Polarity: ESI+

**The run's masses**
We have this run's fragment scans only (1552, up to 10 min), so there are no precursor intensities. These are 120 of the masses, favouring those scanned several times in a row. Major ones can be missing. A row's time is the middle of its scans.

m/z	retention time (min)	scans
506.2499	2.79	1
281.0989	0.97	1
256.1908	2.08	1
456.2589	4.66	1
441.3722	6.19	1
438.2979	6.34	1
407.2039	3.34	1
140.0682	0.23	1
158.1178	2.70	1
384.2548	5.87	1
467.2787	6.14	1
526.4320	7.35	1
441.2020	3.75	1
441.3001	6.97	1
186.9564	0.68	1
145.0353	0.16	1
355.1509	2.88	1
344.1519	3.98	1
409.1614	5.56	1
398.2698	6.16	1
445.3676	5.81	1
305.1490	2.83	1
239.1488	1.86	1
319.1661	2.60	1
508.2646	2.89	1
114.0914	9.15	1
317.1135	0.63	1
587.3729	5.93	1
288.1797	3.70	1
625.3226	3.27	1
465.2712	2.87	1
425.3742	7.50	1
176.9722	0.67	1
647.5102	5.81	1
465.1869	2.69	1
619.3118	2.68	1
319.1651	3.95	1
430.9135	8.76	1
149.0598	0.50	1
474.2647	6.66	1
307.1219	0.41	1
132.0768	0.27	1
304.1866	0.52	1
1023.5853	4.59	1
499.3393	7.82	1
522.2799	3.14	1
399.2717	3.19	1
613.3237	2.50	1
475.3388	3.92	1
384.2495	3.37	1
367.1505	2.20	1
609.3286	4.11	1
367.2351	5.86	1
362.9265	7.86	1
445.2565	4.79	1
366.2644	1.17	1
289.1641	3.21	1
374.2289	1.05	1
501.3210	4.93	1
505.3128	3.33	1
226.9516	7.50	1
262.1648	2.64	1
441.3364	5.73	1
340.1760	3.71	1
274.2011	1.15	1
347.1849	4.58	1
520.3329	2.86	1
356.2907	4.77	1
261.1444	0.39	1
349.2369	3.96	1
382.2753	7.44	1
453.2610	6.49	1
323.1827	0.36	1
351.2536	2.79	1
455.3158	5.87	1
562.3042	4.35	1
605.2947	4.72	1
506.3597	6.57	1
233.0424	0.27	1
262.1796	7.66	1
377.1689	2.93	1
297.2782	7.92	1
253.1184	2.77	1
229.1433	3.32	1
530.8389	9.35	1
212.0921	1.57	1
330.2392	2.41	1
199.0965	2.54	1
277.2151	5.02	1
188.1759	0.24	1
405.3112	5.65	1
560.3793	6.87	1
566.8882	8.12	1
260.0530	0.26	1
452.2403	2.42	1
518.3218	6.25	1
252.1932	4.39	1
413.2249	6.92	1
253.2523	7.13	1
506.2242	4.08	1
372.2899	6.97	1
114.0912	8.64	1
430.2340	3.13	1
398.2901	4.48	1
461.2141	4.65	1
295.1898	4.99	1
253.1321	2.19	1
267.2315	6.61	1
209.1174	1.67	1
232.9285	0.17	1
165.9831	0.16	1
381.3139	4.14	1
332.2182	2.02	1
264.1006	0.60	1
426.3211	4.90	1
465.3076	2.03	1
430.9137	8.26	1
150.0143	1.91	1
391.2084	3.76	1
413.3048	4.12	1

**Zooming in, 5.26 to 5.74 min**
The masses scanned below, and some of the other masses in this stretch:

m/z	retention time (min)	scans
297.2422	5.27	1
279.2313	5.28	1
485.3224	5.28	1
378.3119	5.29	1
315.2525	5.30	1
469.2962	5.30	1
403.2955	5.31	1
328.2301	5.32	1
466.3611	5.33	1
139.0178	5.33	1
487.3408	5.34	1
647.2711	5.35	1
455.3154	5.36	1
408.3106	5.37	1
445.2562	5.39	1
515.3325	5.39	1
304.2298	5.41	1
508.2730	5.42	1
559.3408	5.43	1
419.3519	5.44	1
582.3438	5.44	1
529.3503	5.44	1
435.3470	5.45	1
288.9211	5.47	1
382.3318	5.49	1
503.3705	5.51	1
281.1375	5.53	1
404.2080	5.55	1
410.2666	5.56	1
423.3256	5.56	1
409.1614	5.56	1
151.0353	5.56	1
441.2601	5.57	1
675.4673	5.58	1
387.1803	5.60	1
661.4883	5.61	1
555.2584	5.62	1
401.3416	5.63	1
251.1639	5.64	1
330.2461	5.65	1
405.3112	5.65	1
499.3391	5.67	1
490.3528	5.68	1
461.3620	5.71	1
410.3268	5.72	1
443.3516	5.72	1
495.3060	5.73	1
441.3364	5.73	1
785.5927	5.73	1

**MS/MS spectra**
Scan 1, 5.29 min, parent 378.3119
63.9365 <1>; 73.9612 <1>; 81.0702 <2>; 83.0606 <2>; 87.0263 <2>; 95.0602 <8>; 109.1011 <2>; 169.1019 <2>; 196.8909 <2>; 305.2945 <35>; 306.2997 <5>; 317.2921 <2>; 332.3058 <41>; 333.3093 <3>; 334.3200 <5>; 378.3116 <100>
Likely formula C22H39N3O2 ([M+H]+, ion C22H40N3O2+). Estimated probability 0.95.
Ranked candidates for C22H39N3O2 [M+H]+:
  CCCCCCCCCCCCCCCC1NC(C(=O)O)Cc2[nH]cnc21 (in silico) 0.19
  something else 0.81

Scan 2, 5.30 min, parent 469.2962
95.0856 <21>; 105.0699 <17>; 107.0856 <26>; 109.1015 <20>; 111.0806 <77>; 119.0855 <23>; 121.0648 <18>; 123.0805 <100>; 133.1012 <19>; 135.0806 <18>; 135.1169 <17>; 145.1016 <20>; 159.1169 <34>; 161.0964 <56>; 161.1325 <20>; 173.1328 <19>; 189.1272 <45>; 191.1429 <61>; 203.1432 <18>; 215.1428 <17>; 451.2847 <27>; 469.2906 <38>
The ion is C29H41O5+. Estimated probability 0.99.

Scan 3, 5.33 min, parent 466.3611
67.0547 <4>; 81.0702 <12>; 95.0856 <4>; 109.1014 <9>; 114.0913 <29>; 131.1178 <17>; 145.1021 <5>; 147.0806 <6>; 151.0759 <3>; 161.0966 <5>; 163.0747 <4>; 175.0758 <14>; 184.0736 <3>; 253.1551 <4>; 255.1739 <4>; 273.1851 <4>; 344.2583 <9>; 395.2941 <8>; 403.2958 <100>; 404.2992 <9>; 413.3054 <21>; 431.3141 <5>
Fragments with one fitting formula: 131.1178 C6H15N2O+, 114.0913 C6H12NO+, 109.1014 C8H13+, 81.0702 C6H9+. No formula scored well. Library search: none.

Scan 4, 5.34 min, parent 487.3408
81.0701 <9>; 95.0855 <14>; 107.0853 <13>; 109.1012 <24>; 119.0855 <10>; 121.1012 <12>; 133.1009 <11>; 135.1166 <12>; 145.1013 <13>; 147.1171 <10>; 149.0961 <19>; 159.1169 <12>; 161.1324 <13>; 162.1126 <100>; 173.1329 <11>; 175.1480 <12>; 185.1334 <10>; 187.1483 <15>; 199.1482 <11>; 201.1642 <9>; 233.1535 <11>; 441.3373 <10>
Mass differences fit CH2O2 to 441.3373. Likely formula C30H46O5 ([M+H]+, ion C30H47O5+). Estimated probability 0.82.

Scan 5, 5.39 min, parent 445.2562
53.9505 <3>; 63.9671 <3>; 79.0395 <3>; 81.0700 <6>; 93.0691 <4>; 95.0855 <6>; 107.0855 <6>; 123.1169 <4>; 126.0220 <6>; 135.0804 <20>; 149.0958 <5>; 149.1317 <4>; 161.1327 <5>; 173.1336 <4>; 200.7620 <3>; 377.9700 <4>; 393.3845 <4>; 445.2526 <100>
Fragments with one fitting formula: 161.1327 C12H17+, 135.0804 C9H11O+, 107.0855 C8H11+, 95.0855 C7H11+, 81.0700 C6H9+. No formula scored well. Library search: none.

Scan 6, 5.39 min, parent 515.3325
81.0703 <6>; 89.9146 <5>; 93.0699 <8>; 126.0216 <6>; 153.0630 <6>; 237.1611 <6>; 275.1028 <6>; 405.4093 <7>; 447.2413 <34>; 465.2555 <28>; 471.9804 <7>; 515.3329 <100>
Fragments with one fitting formula: 93.0699 C7H9+, 81.0703 C6H9+. No formula scored well. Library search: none.

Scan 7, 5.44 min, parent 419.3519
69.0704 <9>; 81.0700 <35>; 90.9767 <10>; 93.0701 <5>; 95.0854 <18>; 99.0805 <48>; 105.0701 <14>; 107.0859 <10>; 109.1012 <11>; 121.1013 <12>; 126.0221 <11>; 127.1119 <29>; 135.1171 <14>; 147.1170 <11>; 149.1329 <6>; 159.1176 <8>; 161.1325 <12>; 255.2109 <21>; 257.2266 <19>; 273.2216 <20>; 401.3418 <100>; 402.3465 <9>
Likely formula C27H46O3 ([M+H]+, ion C27H47O3+). Estimated probability 0.81.

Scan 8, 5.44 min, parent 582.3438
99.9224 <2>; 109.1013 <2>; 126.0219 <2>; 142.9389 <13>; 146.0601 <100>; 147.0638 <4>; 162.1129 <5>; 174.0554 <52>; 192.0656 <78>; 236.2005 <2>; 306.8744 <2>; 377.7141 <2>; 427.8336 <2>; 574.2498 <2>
Peaks explained: 192.0656 C10H10NO3+, 174.0554 C10H8NO2+, 162.1129 C7H16NO3+, 146.0601 C9H8NO+. The ion is C34H48NO7+. Estimated probability 0.98.

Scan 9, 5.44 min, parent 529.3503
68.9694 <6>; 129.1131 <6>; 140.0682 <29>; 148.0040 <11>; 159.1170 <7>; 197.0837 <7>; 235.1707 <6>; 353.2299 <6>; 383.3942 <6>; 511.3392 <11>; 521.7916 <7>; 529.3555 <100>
Mass differences fit H2O to 511.3392. Fragments with one fitting formula: 159.1170 C12H15+, 129.1131 C5H13N4+. No formula scored well. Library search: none.

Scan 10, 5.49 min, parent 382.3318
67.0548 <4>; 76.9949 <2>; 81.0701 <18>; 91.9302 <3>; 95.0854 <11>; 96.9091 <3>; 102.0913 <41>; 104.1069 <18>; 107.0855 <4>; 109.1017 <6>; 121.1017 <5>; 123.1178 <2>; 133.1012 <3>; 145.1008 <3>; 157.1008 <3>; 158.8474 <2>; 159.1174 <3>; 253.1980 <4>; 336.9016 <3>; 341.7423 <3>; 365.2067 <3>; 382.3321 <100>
The ion is C23H44NO3+. Estimated probability 1.00. Class: Fatty Acyls.

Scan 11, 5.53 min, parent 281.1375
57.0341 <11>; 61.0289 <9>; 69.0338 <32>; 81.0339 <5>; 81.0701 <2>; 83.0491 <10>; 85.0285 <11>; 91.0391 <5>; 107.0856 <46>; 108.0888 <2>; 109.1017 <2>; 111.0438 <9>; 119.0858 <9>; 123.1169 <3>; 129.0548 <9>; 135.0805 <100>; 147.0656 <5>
The ion is C15H21O5+. Estimated probability 1.00.
Ranked candidates for C15H22O6 [M+H-H2O]+:
  Cc1ccc(C2OC(CO)C(O)C(C(O)CO)O2)cc1C 0.27
  Cc1ccc(C2OCC(O)C(C(O)C(O)CO)O2)cc1C 0.09
  Cc1ccc(C2OCC(O)C(C(O)C(O)CO)O2)c(C)c1 0.07
  something else 0.57

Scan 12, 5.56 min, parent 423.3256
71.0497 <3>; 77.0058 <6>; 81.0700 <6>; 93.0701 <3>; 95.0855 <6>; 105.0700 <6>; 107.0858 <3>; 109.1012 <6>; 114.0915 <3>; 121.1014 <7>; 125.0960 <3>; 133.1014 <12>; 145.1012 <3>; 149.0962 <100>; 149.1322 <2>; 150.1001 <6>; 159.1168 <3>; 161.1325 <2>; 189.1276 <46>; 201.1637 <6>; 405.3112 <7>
Fragments: 189.1276 C13H17O+, 149.0962 C10H13O+, 133.1014 C10H13+, 121.1014 C9H13+, 95.0855 C7H11+, 81.0700 C6H9+. The ion is C29H43O2+. Estimated probability 0.99.

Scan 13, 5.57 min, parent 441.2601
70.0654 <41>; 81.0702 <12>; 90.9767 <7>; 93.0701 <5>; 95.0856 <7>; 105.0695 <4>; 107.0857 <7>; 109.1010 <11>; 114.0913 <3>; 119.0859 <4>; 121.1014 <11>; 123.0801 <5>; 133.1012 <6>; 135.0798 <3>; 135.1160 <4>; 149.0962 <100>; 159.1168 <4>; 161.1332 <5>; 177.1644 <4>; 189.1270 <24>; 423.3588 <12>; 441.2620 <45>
Fragments with one fitting formula: 149.0962 C10H13O+, 121.1014 C9H13+, 109.1010 C8H13+, 81.0702 C6H9+, 70.0654 C4H8N+. Possible markers: 70.0654 (proline immonium). Candidate ion formulas, none certain: C22H37N2O7+, score 0.26. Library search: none.

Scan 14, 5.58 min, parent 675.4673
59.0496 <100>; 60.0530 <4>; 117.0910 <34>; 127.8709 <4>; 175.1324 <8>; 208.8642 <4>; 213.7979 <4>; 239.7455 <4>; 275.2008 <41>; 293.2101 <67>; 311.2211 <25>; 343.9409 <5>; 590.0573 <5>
Candidate ion formulas, none certain: C36H67O11+, score 0.73. The first would be C36H66O11 as [M+H]+. Under C36H67O11+: fragments: 293.2101 C18H29O3+, 275.2008 C18H27O2+, 59.0496 C3H7O+. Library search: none.

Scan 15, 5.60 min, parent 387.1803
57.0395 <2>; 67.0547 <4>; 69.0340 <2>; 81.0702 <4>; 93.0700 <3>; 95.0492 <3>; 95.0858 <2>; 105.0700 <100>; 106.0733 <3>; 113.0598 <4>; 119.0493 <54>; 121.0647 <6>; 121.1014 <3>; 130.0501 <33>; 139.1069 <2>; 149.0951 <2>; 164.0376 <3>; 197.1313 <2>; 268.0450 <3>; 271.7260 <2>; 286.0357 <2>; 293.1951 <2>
The ion is C22H27O6+. Estimated probability 0.98.
Ranked candidates for C22H26O6 [M+H]+:
  Cc1ccc(C2OC3COC(c4ccc(C)cc4)OC3C(C(O)CO)O2)cc1 0.41
  something else 0.59

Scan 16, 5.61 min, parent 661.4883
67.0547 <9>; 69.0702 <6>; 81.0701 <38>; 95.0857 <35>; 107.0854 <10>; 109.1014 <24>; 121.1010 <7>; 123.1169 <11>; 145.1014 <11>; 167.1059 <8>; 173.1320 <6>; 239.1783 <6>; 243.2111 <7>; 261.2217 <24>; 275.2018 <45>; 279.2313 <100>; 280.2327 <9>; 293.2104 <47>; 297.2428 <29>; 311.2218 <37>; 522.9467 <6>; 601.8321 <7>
Candidate ion formulas, none certain: C36H69O10+, score 0.76. The first would be C36H68O10 as [M+H]+. Under C36H69O10+: assigned product ions: 293.2104 C18H29O3+, 279.2313 C18H31O2+, 275.2018 C18H27O2+, 81.0701 C6H9+. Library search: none.

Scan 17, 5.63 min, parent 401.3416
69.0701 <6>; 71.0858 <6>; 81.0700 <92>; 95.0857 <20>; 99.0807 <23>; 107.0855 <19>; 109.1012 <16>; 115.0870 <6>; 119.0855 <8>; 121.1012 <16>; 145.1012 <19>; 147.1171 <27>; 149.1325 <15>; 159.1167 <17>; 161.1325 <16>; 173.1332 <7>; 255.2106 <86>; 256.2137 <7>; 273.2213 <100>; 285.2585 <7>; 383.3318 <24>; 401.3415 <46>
The ion is C27H45O2+. Estimated probability 1.00.

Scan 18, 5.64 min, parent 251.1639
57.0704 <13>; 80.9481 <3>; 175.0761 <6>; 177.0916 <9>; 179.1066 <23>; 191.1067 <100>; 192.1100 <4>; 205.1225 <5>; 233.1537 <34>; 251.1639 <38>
Likely formula C15H22O3 ([M+H]+, ion C15H23O3+). Estimated probability 0.96.

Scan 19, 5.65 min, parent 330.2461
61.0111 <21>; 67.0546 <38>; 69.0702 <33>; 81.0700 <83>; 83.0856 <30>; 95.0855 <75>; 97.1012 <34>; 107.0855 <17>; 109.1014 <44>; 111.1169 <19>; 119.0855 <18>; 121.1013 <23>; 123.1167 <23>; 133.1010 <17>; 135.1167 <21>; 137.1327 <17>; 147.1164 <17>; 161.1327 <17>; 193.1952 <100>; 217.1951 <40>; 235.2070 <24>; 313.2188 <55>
Assigned product ions: 193.1952 C14H25+, 95.0855 C7H11+, 81.0700 C6H9+. Best formula C18H35NO2S as [M+H]+; not identified further.

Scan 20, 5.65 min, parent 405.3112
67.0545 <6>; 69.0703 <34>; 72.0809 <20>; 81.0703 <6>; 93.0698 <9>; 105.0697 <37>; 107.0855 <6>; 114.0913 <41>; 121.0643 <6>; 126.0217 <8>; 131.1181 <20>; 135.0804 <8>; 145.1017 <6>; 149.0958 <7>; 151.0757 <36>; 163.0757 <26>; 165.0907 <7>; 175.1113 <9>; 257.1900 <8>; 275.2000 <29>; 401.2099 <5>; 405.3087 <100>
Fragments with one fitting formula: 131.1181 C6H15N2O+, 114.0913 C6H12NO+, 105.0697 C8H9+, 72.0809 C4H10N+, 69.0703 C5H9+. Candidate ion formulas, none certain: C24H41N2O3+, score 0.82. The first would be C24H40N2O3 as [M+H]+. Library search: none.

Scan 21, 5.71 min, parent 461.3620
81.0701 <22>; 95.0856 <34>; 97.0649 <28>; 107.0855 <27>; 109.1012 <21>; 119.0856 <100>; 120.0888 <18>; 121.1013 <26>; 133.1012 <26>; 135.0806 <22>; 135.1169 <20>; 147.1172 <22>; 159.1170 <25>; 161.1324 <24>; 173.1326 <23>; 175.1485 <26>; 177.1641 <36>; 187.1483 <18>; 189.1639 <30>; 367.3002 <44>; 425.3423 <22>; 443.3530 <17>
Level 3: related to the [M+H-H2O]+ ion of Panaxatriol, CC1(C)CCCC(C)(C2CCC3(C)C2C(O)CC2C4(C)CCC(O)C(C)(C)C4C(O)CC23C)O1, with +O -CH2 (+1.9793 Da). 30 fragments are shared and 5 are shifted. That gives C29H49O4+. The link is tentative.

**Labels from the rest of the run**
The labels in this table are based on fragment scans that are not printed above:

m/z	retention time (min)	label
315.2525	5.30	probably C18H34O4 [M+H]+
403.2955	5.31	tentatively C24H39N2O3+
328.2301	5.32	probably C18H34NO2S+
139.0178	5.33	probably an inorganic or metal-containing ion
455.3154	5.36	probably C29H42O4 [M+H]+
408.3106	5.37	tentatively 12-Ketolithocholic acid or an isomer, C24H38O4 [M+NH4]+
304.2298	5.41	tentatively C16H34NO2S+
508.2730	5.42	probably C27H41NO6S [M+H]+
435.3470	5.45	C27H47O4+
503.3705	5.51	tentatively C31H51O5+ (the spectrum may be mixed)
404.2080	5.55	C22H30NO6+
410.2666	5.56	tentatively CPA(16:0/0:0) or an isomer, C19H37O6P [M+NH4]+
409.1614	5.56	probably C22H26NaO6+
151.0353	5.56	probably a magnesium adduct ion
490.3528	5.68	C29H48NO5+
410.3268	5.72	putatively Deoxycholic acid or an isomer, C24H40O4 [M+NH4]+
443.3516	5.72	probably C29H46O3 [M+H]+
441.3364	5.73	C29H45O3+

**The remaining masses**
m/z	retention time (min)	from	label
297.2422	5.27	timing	probably [M+H-H2O]+ of the molecule that gives 315.2525 (C18H34O4)
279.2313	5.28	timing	probably [M+H-2H2O]+ of the molecule that gives 315.2525 (C18H34O4)
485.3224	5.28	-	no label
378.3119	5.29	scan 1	probably C22H39N3O2 [M+H]+
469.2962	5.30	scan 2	C29H41O5+
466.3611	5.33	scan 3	no label
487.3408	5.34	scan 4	probably C30H46O5 [M+H]+
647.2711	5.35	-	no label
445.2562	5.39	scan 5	no label
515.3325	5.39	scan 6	no label
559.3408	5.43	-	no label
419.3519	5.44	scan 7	probably C27H46O3 [M+H]+
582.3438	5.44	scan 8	C34H48NO7+
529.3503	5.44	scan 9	no label
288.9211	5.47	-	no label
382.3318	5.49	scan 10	C23H44NO3+
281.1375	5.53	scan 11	C15H21O5+
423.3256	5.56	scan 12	C29H43O2+
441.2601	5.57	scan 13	no label
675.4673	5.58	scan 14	no label
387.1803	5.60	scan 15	C22H27O6+
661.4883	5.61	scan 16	no label
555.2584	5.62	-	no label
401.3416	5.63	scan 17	C27H45O2+
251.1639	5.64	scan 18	probably C15H22O3 [M+H]+
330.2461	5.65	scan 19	probably C18H35NO2S [M+H]+
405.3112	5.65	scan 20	no label
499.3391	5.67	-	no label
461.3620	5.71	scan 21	C29H49O4+
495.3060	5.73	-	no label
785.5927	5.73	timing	probably [2M+H]+ of the molecule that gives 410.3268 (putatively Deoxycholic acid or an isomer)

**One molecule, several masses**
- At 5.30 min, 3 masses probably come from one molecule, C18H34O4: 315.2525 [M+H]+, 297.2422 [M+H-H2O]+ and 279.2313 [M+H-2H2O]+.
- At 5.72 min, 2 masses probably come from one molecule, putatively Deoxycholic acid or an isomer (C24H40O4): 410.3268 [M+NH4]+ and 785.5927 [2M+H]+.